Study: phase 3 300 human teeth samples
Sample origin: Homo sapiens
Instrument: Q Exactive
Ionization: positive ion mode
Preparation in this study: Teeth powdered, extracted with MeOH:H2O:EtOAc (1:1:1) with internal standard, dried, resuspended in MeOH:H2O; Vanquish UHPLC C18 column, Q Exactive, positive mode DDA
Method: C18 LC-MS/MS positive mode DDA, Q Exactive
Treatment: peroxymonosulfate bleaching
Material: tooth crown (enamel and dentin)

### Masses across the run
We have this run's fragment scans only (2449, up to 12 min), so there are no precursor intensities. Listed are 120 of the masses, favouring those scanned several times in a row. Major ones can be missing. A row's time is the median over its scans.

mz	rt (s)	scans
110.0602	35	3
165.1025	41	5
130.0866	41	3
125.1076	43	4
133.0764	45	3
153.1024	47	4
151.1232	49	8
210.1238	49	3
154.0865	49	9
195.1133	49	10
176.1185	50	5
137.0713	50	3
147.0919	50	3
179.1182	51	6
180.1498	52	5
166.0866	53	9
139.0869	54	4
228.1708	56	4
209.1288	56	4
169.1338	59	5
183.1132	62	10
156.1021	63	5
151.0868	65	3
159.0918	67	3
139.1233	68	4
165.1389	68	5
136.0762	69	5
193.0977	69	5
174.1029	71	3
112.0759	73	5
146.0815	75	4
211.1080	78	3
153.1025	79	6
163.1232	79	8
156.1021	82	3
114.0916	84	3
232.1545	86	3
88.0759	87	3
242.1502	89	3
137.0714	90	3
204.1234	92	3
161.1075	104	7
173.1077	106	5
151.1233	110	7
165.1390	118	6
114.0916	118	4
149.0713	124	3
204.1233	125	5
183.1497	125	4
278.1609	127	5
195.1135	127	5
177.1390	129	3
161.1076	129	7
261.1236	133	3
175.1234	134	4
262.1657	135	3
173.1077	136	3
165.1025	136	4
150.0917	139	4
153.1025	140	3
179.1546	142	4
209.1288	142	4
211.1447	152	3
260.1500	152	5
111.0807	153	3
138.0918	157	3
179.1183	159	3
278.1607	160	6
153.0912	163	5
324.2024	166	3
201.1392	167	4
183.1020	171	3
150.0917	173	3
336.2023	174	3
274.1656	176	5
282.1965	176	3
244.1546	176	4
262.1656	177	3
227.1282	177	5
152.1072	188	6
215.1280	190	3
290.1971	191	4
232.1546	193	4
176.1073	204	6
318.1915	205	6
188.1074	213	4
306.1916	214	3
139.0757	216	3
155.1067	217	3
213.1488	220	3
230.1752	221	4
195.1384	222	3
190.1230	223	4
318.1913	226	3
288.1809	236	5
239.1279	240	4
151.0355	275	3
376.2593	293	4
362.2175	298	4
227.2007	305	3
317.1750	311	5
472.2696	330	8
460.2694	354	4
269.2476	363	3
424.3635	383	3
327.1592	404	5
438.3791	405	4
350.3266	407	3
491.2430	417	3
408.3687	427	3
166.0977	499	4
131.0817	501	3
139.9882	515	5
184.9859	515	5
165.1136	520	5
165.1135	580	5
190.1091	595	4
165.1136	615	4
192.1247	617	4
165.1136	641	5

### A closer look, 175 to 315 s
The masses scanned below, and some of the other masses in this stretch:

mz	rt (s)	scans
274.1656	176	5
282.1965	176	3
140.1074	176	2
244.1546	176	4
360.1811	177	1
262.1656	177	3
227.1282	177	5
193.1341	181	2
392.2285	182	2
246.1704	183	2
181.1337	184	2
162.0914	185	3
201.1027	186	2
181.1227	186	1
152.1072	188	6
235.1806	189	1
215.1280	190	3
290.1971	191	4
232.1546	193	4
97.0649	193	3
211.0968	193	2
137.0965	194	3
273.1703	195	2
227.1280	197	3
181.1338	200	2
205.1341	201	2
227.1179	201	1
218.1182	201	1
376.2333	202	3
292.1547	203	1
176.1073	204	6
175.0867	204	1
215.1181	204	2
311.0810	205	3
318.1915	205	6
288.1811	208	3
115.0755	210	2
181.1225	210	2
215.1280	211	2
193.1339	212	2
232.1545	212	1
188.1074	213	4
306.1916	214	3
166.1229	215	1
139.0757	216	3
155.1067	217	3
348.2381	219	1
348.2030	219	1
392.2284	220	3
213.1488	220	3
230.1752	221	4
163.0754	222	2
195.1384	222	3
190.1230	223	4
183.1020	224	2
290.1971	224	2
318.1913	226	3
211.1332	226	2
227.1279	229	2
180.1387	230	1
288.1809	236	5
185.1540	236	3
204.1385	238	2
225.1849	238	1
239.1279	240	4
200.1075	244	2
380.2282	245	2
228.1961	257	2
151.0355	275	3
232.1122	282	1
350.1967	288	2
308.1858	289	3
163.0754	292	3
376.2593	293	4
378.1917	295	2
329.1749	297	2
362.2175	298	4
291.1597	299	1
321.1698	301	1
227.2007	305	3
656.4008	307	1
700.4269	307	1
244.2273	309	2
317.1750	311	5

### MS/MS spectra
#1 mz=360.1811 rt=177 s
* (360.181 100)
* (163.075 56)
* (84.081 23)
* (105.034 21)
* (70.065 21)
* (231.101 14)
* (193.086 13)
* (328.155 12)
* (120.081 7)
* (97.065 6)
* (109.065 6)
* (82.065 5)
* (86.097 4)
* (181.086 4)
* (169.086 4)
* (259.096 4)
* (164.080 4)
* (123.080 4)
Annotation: Ion formula probably C20H26NO5+. Confidence 0.80.
Peak assignments: m/z 70.065 C4H8N+; m/z 82.065 C5H8N+; m/z 84.081 C5H10N+; m/z 86.097 C5H12N+; m/z 97.065 C6H9O+; m/z 105.034 C7H5O+; m/z 109.065 C7H9O+; m/z 120.081 C8H10N+; m/z 123.080 C8H11O+; m/z 163.075 C10H11O2+; m/z 169.086 C9H13O3+; m/z 181.086 C10H13O3+; m/z 193.086 C11H13O3+; m/z 231.101 C14H15O3+; m/z 328.155 C19H22NO4+ (loss of CH4O); m/z 360.181 C20H26NO5+ precursor
Candidates for C20H22O5 [M+NH4]+, with the chance of each: Di(propylene glycol) dibenzoate, CC(COCC(C)OC(=O)c1ccccc1)OC(=O)c1ccccc1, p=19%; something else, p=81%

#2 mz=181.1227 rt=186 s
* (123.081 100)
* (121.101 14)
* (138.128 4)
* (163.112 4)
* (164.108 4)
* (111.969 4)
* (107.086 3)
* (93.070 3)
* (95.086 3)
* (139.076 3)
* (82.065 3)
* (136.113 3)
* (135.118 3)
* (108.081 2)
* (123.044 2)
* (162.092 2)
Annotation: The ion is C11H17O2+. Confidence 1.00.
Peak assignments: m/z 121.101 C9H13+ (loss of C2H4O2); m/z 123.081 C8H11O+ (loss of C3H6O); m/z 163.112 C11H15O+ (loss of H2O)

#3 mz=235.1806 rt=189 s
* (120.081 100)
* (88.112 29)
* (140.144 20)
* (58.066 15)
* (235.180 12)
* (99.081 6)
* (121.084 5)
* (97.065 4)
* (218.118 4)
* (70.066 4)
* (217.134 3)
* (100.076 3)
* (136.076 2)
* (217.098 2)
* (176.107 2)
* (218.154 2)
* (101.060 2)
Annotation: C14H23N2O+; most likely C14H22N2O as [M+H]+. No structure assigned. Confidence 0.88.
Peak assignments: m/z 58.066 C3H8N+; m/z 88.112 C5H14N+; m/z 99.081 C6H11O+; m/z 120.081 C8H10N+; m/z 140.144 C9H18N+ (loss of C5H5NO); m/z 235.180 C14H23N2O+ precursor

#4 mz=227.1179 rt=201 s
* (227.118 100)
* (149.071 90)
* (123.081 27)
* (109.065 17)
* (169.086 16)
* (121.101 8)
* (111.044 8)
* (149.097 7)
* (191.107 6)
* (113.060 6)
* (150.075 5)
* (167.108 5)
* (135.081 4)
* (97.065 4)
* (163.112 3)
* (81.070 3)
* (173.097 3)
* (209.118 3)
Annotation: The ion is C14H15N2O+. Confidence 0.92.
Peak assignments: m/z 97.065 C6H9O+; m/z 109.065 C7H9O+; m/z 123.081 C8H11O+; m/z 135.081 C9H11O+ (loss of C5H4N2); m/z 149.071 C8H9N2O+ (loss of C6H6); m/z 149.097 C10H13O+ (loss of C4H2N2); m/z 227.118 C14H15N2O+ precursor

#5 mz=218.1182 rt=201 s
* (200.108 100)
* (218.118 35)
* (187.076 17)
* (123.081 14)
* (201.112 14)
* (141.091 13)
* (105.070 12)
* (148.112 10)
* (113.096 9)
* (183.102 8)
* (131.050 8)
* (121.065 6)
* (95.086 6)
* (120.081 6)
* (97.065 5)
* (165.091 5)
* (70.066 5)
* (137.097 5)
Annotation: C13H16NO2+; most likely C13H15NO2 as [M+H]+. No structure assigned. Confidence 0.77.
Peak assignments: m/z 70.066 C4H8N+; m/z 95.086 C7H11+; m/z 97.065 C6H9O+; m/z 105.070 C8H9+; m/z 113.096 C7H13O+; m/z 120.081 C8H10N+ (loss of C5H6O2); m/z 121.065 C8H9O+ (loss of C5H7NO); m/z 123.081 C8H11O+ (loss of C5H5NO); m/z 131.050 C9H7O+ (loss of C4H9NO); m/z 137.097 C9H13O+ (loss of C4H3NO); m/z 141.091 C8H13O2+ (loss of C5H3N); m/z 148.112 C10H14N+ (loss of C3H2O2); m/z 165.091 C10H13O2+ (loss of C3H3N); m/z 187.076 C12H11O2+ (loss of CH5N); m/z 200.108 C13H14NO+ (loss of H2O); m/z 218.118 C13H16NO2+ precursor

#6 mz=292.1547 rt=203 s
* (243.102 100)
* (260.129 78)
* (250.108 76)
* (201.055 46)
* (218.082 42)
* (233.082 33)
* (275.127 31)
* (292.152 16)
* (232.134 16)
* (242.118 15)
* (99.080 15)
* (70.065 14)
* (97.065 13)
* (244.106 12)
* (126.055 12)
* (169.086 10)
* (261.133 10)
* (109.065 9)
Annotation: Ion formula probably C16H22NO4+. Confidence 0.88.
Peak assignments: m/z 70.065 C4H8N+; m/z 97.065 C6H9O+; m/z 99.080 C6H11O+; m/z 109.065 C7H9O+; m/z 126.055 C6H8NO2+; m/z 169.086 C9H13O3+; m/z 218.082 C12H12NO3+ (loss of C4H10O); m/z 232.134 C14H18NO2+ (loss of C2H4O2); m/z 233.082 C13H13O4+ (loss of C3H9N); m/z 242.118 C15H16NO2+; m/z 243.102 C15H15O3+; m/z 250.108 C13H16NO4+ (loss of C3H6); m/z 260.129 C15H18NO3+ (loss of CH4O); m/z 275.127 C16H19O4+ (loss of NH3); m/z 292.152 C16H22NO4+ precursor

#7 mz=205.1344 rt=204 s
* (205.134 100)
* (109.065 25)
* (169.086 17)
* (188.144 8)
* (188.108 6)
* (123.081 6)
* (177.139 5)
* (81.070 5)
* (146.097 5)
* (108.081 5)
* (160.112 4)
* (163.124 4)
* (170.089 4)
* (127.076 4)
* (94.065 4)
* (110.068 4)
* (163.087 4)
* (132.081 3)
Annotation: The ion is C12H17N2O+. Confidence 0.97.
Peak assignments: m/z 81.070 C6H9+; m/z 94.065 C6H8N+; m/z 108.081 C7H10N+ (loss of C5H7NO); m/z 109.065 C7H9O+ (loss of C5H8N2); m/z 123.081 C8H11O+ (loss of C4H6N2); m/z 132.081 C9H10N+ (loss of C3H7NO); m/z 146.097 C10H12N+ (loss of C2H5NO); m/z 160.112 C11H14N+ (loss of CH3NO); m/z 163.087 C9H11N2O+ (loss of C3H6); m/z 163.124 C10H15N2+ (loss of C2H2O); m/z 177.139 C11H17N2+ (loss of CO); m/z 188.108 C12H14NO+ (loss of NH3); m/z 205.134 C12H17N2O+ precursor

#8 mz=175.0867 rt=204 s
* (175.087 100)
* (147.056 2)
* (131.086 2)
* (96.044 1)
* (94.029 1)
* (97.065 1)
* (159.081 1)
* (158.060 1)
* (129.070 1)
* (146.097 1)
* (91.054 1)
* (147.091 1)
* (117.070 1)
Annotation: The ion is C10H11N2O+. Confidence 0.98.
Peak assignments: m/z 91.054 C7H7+ (loss of C3H4N2O); m/z 94.029 C5H4NO+ (loss of C5H7N); m/z 96.044 C5H6NO+ (loss of C5H5N); m/z 97.065 C6H9O+ (loss of C4H2N2); m/z 117.070 C9H9+ (loss of CH2N2O); m/z 147.056 C8H7N2O+ (loss of C2H4); m/z 147.091 C9H11N2+ (loss of CO); m/z 158.060 C10H8NO+ (loss of NH3); m/z 175.087 C10H11N2O+ precursor
Candidates for C10H10N2O [M+H]+, with the chance of each: 2,3-dihydro-1H-pyrazolo[1,2-a]indazol-5-one, O=c1c2ccccc2n2n1CCC2, p=13%; 2-oxo-5,6,7,8-tetrahydro-1H-quinoline-3-carbonitrile, N#Cc1cc2c([nH]c1=O)CCCC2, p=4%; something else, p=83%

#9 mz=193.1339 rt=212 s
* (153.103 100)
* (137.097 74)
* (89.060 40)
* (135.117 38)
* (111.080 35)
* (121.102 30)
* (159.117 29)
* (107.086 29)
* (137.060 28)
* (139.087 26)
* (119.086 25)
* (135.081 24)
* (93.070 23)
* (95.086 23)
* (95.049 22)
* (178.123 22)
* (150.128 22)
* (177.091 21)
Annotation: Ion formula probably C11H17N2O+. Confidence 0.75.
Peak assignments: m/z 93.070 C7H9+; m/z 95.049 C6H7O+ (loss of C5H10N2); m/z 95.086 C7H11+ (loss of C4H6N2O); m/z 107.086 C8H11+ (loss of C3H6N2O); m/z 111.080 C7H11O+ (loss of C4H6N2); m/z 119.086 C9H11+ (loss of C2H6N2O); m/z 121.102 C9H13+ (loss of C2H4N2O); m/z 135.081 C9H11O+ (loss of C2H6N2); m/z 135.117 C10H15+ (loss of CH2N2O); m/z 137.097 C9H13O+ (loss of C2H4N2); m/z 139.087 C7H11N2O+ (loss of C4H6); m/z 150.128 C10H16N+ (loss of HNCO); m/z 153.103 C8H13N2O+ (loss of C3H4)
Candidates for C11H16N2O [M+H]+, with the chance of each: 7-diazo-1,5-dimethylbicyclo[3.3.1]nonan-3-one, CC12CC(=O)CC(C)(CC(=[N+]=[N-])C1)C2, p=10%; CC(C)=CC1CC(=[N+]=[N-])C(=O)C1(C)C, p=4%; something else, p=86%

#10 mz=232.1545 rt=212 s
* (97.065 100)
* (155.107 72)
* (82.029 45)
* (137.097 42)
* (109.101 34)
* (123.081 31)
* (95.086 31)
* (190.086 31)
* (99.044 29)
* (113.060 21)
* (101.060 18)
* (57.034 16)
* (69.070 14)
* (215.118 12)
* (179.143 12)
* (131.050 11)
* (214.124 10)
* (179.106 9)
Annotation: Tentative formulas, best first: C11H22NO4+, score 0.75. Assuming C11H22NO4+: fragment formulas: 179.106 C11H15O2+, 155.107 C9H15O2+, 137.097 C9H13O+, 123.081 C8H11O+, 113.060 C6H9O2+, 109.101 C8H13+, 101.060 C5H9O2+, 99.044 C5H7O2+, 97.065 C6H9O+, 95.086 C7H11+, 82.029 C4H4NO+, 69.070 C5H9+, 57.034 C3H5O+.

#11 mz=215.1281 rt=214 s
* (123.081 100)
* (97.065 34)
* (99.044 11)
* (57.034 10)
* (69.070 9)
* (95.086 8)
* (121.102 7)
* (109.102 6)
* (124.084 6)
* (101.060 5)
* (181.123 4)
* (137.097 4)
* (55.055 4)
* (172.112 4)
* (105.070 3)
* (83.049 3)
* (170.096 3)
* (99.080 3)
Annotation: C11H19O4+; most likely C11H18O4 as [M+H]+. No structure assigned. Confidence 0.90.
Peak assignments: m/z 57.034 C3H5O+; m/z 69.070 C5H9+; m/z 95.086 C7H11+; m/z 97.065 C6H9O+; m/z 99.044 C5H7O2+; m/z 101.060 C5H9O2+; m/z 109.102 C8H13+; m/z 121.102 C9H13+ (loss of C2H6O4); m/z 123.081 C8H11O+ (loss of C3H8O3); m/z 137.097 C9H13O+ (loss of C2H6O3)

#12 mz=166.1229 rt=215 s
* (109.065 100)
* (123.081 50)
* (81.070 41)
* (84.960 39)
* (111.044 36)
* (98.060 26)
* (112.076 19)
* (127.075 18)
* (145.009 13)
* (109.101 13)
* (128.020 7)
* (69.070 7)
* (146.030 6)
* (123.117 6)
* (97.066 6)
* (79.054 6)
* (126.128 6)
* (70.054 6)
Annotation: The ion is C10H16NO+. Confidence 0.99.
Peak assignments: m/z 69.070 C5H9+ (loss of C5H7NO); m/z 79.054 C6H7+ (loss of C4H9NO); m/z 81.070 C6H9+ (loss of C4H7NO); m/z 97.066 C6H9O+ (loss of C4H7N); m/z 98.060 C5H8NO+ (loss of C5H8); m/z 109.065 C7H9O+ (loss of C3H7N); m/z 109.101 C8H13+ (loss of C2H3NO); m/z 112.076 C6H10NO+ (loss of C4H6); m/z 123.081 C8H11O+ (loss of C2H5N); m/z 123.117 C9H15+ (loss of HNCO)

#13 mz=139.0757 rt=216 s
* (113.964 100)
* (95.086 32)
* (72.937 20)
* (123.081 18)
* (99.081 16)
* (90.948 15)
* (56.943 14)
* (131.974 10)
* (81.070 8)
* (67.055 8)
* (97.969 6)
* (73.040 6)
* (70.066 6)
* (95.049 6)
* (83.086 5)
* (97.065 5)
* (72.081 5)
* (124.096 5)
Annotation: The ion is C8H11O2+. This scan alone may not settle the call. Much of the strong signal is not assigned to this ion.

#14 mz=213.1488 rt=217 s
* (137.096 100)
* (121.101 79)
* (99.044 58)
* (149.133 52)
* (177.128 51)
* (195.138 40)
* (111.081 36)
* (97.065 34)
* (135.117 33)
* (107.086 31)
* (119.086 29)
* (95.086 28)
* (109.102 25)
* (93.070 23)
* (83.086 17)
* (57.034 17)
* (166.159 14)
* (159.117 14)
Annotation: Losses from the precursor: H2O to 195.138, 2 H2O to 177.128, 3 H2O to 159.117, CH2O2 + H2O to 149.133. Small ions: 149.133 C11H17+, 137.096 C9H13O+, 135.117 C10H15+, 121.101 C9H13+, 111.081 C7H11O+, 109.102 C8H13+, 107.086 C8H11+, 99.044 C5H7O2+, 97.065 C6H9O+, 95.086 C7H11+, 93.070 C7H9+, 83.086 C6H11+, 57.034 C3H5O+.

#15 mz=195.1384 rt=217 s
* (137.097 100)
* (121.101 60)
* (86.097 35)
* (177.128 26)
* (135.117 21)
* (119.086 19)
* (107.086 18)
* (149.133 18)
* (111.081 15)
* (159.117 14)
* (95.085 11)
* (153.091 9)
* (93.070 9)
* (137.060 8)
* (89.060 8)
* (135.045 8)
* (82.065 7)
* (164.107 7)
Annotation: Losses from the precursor: H2O to 177.128, 2 H2O to 159.117, CH2O2 to 149.133, C2H4O2 to 135.117. Small ions: 164.107 C10H14NO+, 149.133 C11H17+, 137.097 C9H13O+, 137.060 C8H9O2+, 135.117 C10H15+, 121.101 C9H13+, 119.086 C9H11+, 111.081 C7H11O+, 107.086 C8H11+, 95.085 C7H11+, 93.070 C7H9+, 89.060 C4H9O2+, 86.097 C5H12N+.

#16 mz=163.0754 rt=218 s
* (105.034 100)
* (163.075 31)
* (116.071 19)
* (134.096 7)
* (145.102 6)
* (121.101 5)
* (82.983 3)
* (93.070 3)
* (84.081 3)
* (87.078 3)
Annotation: C10H11O2+; most likely C10H10O2 as [M+H]+. No structure assigned. Confidence 0.87.
Peak assignments: m/z 105.034 C7H5O+ (loss of C3H6O); m/z 163.075 C10H11O2+ precursor
Candidates for C10H10O2 [M+H]+, with the chance of each: 3-methyl-2,4-benzodioxepine, CC1OC=c2ccccc2=CO1, p=16%; Allyl benzoate, C=CCOC(=O)c1ccccc1, p=13%; 5-methylidene-4-oxatricyclo[5.2.1.02,6]dec-8-en-3-one, C=C1OC(=O)C2C3C=CC(C3)C12, p=12%; something else, p=59%

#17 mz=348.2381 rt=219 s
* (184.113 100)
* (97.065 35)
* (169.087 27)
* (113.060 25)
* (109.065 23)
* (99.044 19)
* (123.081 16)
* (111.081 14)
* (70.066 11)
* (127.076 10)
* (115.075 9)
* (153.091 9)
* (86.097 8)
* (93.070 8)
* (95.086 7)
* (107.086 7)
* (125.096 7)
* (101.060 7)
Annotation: The ion is C17H34NO6+. Confidence 0.95.
Peak assignments: m/z 93.070 C7H9+; m/z 95.086 C7H11+; m/z 97.065 C6H9O+; m/z 99.044 C5H7O2+; m/z 101.060 C5H9O2+; m/z 107.086 C8H11+; m/z 109.065 C7H9O+; m/z 111.081 C7H11O+; m/z 113.060 C6H9O2+; m/z 115.075 C6H11O2+; m/z 123.081 C8H11O+; m/z 125.096 C8H13O+; m/z 127.076 C7H11O2+; m/z 153.091 C9H13O2+; m/z 169.087 C9H13O3+; m/z 184.113 C13H14N+

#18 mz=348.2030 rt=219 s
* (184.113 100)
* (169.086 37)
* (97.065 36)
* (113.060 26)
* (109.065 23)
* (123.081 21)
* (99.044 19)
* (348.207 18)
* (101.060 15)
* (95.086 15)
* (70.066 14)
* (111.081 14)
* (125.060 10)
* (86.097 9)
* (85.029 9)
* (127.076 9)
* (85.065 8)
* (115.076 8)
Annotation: Ion formula probably C16H30NO7+. This scan alone may not settle the call. Confidence 0.88.
Peak assignments: m/z 85.029 C4H5O2+; m/z 85.065 C5H9O+; m/z 95.086 C7H11+; m/z 97.065 C6H9O+; m/z 99.044 C5H7O2+; m/z 101.060 C5H9O2+; m/z 109.065 C7H9O+; m/z 111.081 C7H11O+; m/z 113.060 C6H9O2+; m/z 115.076 C6H11O2+; m/z 123.081 C8H11O+; m/z 125.060 C7H9O2+; m/z 127.076 C7H11O2+; m/z 169.086 C9H13O3+; m/z 184.113 C13H14N+

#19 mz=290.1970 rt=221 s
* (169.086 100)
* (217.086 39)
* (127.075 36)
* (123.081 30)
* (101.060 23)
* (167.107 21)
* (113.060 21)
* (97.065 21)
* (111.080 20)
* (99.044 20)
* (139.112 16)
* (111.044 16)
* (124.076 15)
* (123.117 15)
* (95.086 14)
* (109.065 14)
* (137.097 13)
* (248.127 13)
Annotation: C14H28NO5+; most likely C14H24O5 as [M+NH4]+. No structure assigned. Confidence 0.87.
Peak assignments: m/z 95.086 C7H11+; m/z 97.065 C6H9O+; m/z 99.044 C5H7O2+; m/z 101.060 C5H9O2+; m/z 109.065 C7H9O+; m/z 111.044 C6H7O2+; m/z 111.080 C7H11O+; m/z 113.060 C6H9O2+; m/z 123.081 C8H11O+; m/z 123.117 C9H15+; m/z 127.075 C7H11O2+; m/z 137.097 C9H13O+; m/z 139.112 C9H15O+

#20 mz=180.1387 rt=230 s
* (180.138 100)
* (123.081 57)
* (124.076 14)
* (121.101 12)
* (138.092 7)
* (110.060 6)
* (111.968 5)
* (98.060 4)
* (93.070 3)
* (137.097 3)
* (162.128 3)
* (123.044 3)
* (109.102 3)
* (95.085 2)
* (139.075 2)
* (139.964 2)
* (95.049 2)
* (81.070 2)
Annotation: The ion is C11H18NO+. Confidence 1.00.
Peak assignments: m/z 93.070 C7H9+ (loss of C4H9NO); m/z 95.085 C7H11+ (loss of C4H7NO); m/z 98.060 C5H8NO+ (loss of C6H10); m/z 109.102 C8H13+ (loss of C3H5NO); m/z 110.060 C6H8NO+ (loss of C5H10); m/z 121.101 C9H13+ (loss of C2H5NO); m/z 123.081 C8H11O+ (loss of C3H7N); m/z 124.076 C7H10NO+ (loss of C4H8); m/z 137.097 C9H13O+ (loss of C2H5N); m/z 138.092 C8H12NO+ (loss of C3H6); m/z 162.128 C11H16N+ (loss of H2O); m/z 180.138 C11H18NO+ precursor

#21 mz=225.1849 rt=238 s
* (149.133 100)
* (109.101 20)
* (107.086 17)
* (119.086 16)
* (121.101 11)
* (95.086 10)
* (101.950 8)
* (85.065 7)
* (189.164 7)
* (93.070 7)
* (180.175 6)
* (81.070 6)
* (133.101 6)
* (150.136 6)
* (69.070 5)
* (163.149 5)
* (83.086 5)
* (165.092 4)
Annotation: C14H25O2+; most likely C14H24O2 as [M+H]+. No structure assigned. Confidence 0.90.
Peak assignments: m/z 69.070 C5H9+; m/z 81.070 C6H9+; m/z 83.086 C6H11+; m/z 85.065 C5H9O+; m/z 93.070 C7H9+; m/z 95.086 C7H11+; m/z 107.086 C8H11+; m/z 109.101 C8H13+; m/z 119.086 C9H11+; m/z 121.101 C9H13+; m/z 149.133 C11H17+ (loss of C3H8O2); m/z 163.149 C12H19+ (loss of C2H6O2); m/z 189.164 C14H21+ (loss of 2 H2O)

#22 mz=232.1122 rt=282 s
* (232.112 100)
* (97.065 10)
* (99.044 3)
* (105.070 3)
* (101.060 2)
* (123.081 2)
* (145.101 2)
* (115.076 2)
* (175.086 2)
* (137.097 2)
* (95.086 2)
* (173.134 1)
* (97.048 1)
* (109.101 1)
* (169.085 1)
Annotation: Tentative formulas, best first: C9H18N3O2S+, score 0.10. Small ions: 137.097 C9H13O+, 123.081 C8H11O+, 115.076 C6H11O2+, 109.101 C8H13+, 101.060 C5H9O2+, 99.044 C5H7O2+, 97.065 C6H9O+, 95.086 C7H11+.

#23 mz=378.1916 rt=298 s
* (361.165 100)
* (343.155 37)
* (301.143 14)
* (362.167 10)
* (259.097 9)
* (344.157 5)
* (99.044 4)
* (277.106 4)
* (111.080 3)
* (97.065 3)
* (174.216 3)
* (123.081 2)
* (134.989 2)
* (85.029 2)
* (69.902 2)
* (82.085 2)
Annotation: C20H28NO6+; most likely C20H24O6 as [M+NH4]+. No structure assigned. Confidence 0.96.
Peak assignments: m/z 259.097 C15H15O4+; m/z 301.143 C18H21O4+ (loss of C2H7NO2); m/z 343.155 C20H23O5+ (loss of H2O + NH3); m/z 361.165 C20H25O6+ (loss of NH3)

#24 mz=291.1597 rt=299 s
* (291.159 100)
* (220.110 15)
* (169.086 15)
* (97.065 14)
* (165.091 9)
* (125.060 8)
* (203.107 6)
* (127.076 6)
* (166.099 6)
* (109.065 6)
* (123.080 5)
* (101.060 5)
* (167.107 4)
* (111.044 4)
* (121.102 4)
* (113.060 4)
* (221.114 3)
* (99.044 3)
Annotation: C17H23O4+; most likely C17H22O4 as [M+H]+. No structure assigned. Confidence 0.86.
Peak assignments: m/z 97.065 C6H9O+; m/z 99.044 C5H7O2+; m/z 101.060 C5H9O2+; m/z 109.065 C7H9O+; m/z 111.044 C6H7O2+; m/z 113.060 C6H9O2+; m/z 121.102 C9H13+; m/z 123.080 C8H11O+; m/z 125.060 C7H9O2+; m/z 127.076 C7H11O2+; m/z 165.091 C10H13O2+; m/z 166.099 C10H14O2+•; m/z 167.107 C10H15O2+; m/z 169.086 C9H13O3+; m/z 203.107 C13H15O2+ (loss of C4H8O2); m/z 220.110 C13H16O3+•; m/z 291.159 C17H23O4+ precursor

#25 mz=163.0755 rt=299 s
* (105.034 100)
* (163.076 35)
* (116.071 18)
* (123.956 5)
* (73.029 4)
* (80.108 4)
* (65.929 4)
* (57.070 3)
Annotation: The ion is C10H11O2+. Confidence 1.00.
Peak assignments: m/z 73.029 C3H5O2+ (loss of C7H6); m/z 105.034 C7H5O+ (loss of C3H6O); m/z 163.076 C10H11O2+ precursor
Candidates for C10H10O2 [M+H]+, with the chance of each: Benzoylacetone, CC(=O)CC(=O)c1ccccc1, p=30%; Allyl benzoate, C=CCOC(=O)c1ccccc1, p=10%; something else, p=60%

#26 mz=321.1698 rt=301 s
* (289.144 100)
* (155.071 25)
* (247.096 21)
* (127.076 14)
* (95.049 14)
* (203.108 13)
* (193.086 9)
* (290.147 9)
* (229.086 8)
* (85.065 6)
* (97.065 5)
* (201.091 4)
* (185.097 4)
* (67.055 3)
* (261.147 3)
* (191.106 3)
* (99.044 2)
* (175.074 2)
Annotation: C18H25O5+; most likely C18H24O5 as [M+H]+. No structure assigned. Confidence 0.96.
Peak assignments: m/z 85.065 C5H9O+; m/z 95.049 C6H7O+; m/z 97.065 C6H9O+; m/z 127.076 C7H11O2+; m/z 155.071 C8H11O3+; m/z 185.097 C13H13O+; m/z 193.086 C11H13O3+; m/z 201.091 C13H13O2+; m/z 203.108 C13H15O2+; m/z 247.096 C14H15O4+ (loss of C4H10O); m/z 289.144 C17H21O4+ (loss of CH4O)

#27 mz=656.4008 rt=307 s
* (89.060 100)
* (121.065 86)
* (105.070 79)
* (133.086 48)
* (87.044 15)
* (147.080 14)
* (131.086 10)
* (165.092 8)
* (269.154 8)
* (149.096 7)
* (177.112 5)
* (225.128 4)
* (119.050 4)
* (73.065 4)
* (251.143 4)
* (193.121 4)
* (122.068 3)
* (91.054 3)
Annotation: C34H58NO11+; most likely C34H54O11 as [M+NH4]+. No structure assigned. Confidence 0.96.
Peak assignments: m/z 87.044 C4H7O2+; m/z 89.060 C4H9O2+; m/z 105.070 C8H9+; m/z 119.050 C8H7O+; m/z 121.065 C8H9O+; m/z 131.086 C10H11+; m/z 133.086 C6H13O3+; m/z 147.080 C10H11O+; m/z 149.096 C10H13O+; m/z 165.092 C10H13O2+; m/z 177.112 C8H17O4+; m/z 225.128 C16H17O+; m/z 269.154 C18H21O2+
Candidates for C34H54O11 [M+NH4]+, with the chance of each: CC(c1ccccc1)c1ccc(OCCOCCOCCOCCOCCOCCOCCOCCOCCOCCO)cc1 (in silico), p=8%; CC(c1ccccc1)c1ccccc1OCCOCCOCCOCCOCCOCCOCCOCCOCCOCCO (in silico), p=3%; something else, p=89%

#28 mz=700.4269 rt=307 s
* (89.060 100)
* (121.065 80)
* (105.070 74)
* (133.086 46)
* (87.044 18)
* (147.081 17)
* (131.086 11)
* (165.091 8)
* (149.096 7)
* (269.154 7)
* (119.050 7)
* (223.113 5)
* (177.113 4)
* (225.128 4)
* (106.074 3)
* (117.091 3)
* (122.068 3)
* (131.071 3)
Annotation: C36H62NO12+; most likely C36H58O12 as [M+NH4]+. No structure assigned. Confidence 0.95.
Peak assignments: m/z 87.044 C4H7O2+; m/z 89.060 C4H9O2+; m/z 105.070 C8H9+; m/z 119.050 C8H7O+; m/z 121.065 C8H9O+; m/z 131.086 C10H11+; m/z 133.086 C6H13O3+; m/z 147.081 C10H11O+; m/z 149.096 C10H13O+; m/z 165.091 C10H13O2+; m/z 177.113 C8H17O4+; m/z 223.113 C16H15O+; m/z 269.154 C18H21O2+

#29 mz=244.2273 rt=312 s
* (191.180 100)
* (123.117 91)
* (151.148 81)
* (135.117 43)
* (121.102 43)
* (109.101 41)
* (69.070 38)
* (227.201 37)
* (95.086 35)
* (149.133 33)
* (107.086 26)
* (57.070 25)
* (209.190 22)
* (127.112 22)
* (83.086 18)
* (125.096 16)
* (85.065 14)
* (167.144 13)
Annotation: The ion is C14H30NO2+. Confidence 1.00.
Peak assignments: m/z 57.070 C4H9+; m/z 69.070 C5H9+; m/z 83.086 C6H11+; m/z 85.065 C5H9O+; m/z 95.086 C7H11+; m/z 107.086 C8H11+; m/z 109.101 C8H13+; m/z 121.102 C9H13+; m/z 123.117 C9H15+; m/z 125.096 C8H13O+; m/z 127.112 C8H15O+; m/z 149.133 C11H17+; m/z 151.148 C11H19+; m/z 167.144 C11H19O+; m/z 191.180 C14H23+ (loss of 2 H2O + NH3); m/z 209.190 C14H25O+ (loss of H2O + NH3); m/z 227.201 C14H27O2+ (loss of NH3)

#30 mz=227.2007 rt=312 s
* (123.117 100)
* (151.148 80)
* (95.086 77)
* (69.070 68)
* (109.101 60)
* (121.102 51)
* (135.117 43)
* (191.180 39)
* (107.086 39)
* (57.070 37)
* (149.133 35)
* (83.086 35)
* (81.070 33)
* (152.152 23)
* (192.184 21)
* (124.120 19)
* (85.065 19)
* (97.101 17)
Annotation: The ion is C14H27O2+. Confidence 1.00.
Peak assignments: m/z 57.070 C4H9+; m/z 69.070 C5H9+; m/z 81.070 C6H9+; m/z 83.086 C6H11+; m/z 85.065 C5H9O+; m/z 95.086 C7H11+; m/z 97.101 C7H13+; m/z 107.086 C8H11+; m/z 109.101 C8H13+; m/z 121.102 C9H13+; m/z 123.117 C9H15+; m/z 149.133 C11H17+; m/z 151.148 C11H19+ (loss of C3H8O2); m/z 191.180 C14H23+ (loss of 2 H2O)

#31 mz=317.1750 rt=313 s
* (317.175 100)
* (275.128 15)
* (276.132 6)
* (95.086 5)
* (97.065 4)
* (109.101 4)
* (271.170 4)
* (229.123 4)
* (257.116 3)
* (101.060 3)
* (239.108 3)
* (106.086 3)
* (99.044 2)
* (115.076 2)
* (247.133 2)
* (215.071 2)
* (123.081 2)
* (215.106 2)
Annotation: C19H25O4+; most likely C19H24O4 as [M+H]+. No structure assigned. Confidence 0.95.
Peak assignments: m/z 95.086 C7H11+; m/z 97.065 C6H9O+; m/z 99.044 C5H7O2+; m/z 101.060 C5H9O2+; m/z 109.101 C8H13+; m/z 115.076 C6H11O2+; m/z 123.081 C8H11O+; m/z 215.071 C13H11O3+; m/z 215.106 C14H15O2+; m/z 229.123 C15H17O2+ (loss of C4H8O2); m/z 239.108 C16H15O2+; m/z 247.133 C15H19O3+ (loss of C4H6O); m/z 271.170 C18H23O2+ (loss of CH2O2); m/z 275.128 C16H19O4+ (loss of C3H6); m/z 317.175 C19H25O4+ precursor

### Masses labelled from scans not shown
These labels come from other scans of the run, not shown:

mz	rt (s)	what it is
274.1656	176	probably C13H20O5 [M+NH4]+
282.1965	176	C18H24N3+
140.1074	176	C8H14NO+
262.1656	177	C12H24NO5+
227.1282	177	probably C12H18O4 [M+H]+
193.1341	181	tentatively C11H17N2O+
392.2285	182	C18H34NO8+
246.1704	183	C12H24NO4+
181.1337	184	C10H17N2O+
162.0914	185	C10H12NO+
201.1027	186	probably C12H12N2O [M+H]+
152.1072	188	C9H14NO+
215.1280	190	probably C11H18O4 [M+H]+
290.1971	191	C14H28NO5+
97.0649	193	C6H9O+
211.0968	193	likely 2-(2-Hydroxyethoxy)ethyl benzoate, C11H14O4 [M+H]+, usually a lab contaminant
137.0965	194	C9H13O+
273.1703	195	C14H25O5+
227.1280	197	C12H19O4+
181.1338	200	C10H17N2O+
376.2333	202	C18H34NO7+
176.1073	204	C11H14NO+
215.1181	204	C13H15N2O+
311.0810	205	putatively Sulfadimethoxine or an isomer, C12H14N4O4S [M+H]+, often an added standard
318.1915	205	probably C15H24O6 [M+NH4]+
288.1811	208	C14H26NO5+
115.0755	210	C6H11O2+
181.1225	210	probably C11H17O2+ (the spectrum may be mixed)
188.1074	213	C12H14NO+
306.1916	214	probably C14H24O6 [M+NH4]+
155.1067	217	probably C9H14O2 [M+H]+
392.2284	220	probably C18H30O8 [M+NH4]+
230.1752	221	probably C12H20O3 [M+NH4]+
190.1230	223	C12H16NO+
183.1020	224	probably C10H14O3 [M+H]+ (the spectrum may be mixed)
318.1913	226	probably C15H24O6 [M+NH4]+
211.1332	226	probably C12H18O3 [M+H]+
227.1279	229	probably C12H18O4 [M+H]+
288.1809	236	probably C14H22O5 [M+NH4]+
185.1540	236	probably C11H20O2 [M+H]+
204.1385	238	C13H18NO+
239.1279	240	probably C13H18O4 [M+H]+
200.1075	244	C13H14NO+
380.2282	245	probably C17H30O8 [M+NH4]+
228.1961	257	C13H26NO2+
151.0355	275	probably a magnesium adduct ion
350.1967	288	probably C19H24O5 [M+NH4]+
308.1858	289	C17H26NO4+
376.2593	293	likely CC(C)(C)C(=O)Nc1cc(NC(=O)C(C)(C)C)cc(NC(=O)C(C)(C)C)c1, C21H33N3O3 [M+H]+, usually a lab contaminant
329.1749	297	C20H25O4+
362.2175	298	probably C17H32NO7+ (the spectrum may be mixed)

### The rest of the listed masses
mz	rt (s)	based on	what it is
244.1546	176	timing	probably [M+NH4]+ of the molecule that gives 227.1282 (C12H18O4)
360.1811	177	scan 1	tentatively C20H26NO5+
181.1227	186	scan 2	C11H17O2+
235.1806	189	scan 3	probably C14H22N2O [M+H]+
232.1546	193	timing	probably [M+NH4]+ of the molecule that gives 215.1280 (C11H18O4)
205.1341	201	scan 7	C12H17N2O+
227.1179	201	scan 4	C14H15N2O+
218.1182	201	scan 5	probably C13H15NO2 [M+H]+
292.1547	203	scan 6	tentatively C16H22NO4+
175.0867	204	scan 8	C10H11N2O+
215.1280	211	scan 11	probably C11H18O4 [M+H]+
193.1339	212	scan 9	tentatively C11H17N2O+
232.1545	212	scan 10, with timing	probably [M+NH4]+ of the molecule that gives 215.1280 (C11H18O4)
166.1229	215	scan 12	C10H16NO+
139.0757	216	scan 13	probably C8H11O2+ (the spectrum may be mixed)
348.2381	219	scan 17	C17H34NO6+
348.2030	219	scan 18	tentatively C16H30NO7+
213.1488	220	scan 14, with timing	probably [M+H]+ of the molecule that gives 230.1752 (C12H20O3)
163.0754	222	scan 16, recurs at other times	probably C10H10O2 [M+H]+ (perhaps background, or a peak's tail)
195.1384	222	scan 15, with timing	probably [M+H-H2O]+ of the molecule that gives 230.1752 (C12H20O3)
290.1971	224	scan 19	probably C14H24O5 [M+NH4]+
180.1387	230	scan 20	C11H18NO+
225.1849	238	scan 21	probably C14H24O2 [M+H]+
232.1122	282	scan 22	not assigned
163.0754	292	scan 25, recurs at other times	C10H11O2+ (perhaps background, or a peak's tail)
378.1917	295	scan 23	probably C20H24O6 [M+NH4]+
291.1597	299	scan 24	probably C17H22O4 [M+H]+
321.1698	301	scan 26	probably C18H24O5 [M+H]+
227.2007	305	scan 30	C14H27O2+
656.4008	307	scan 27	probably C34H54O11 [M+NH4]+, in a PEG-type series, so probably a contaminant
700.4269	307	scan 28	probably C36H58O12 [M+NH4]+, in a PEG-type series, so probably a contaminant
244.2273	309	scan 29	C14H30NO2+
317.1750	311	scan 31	probably C19H24O4 [M+H]+

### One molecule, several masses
- At 177 s, 2 masses probably come from one molecule, C12H18O4: 227.1282 [M+H]+ and 244.1546 [M+NH4]+.
- At 190 s, 2 masses probably come from one molecule, C11H18O4: 215.1280 [M+H]+ and 232.1546 [M+NH4]+.
- At 211 s, 2 masses probably come from one molecule, C11H18O4: 215.1280 [M+H]+ and 232.1545 [M+NH4]+.
- At 221 s, 3 masses probably come from one molecule, C12H20O3: 230.1752 [M+NH4]+, 213.1488 [M+H]+ and 195.1384 [M+H-H2O]+.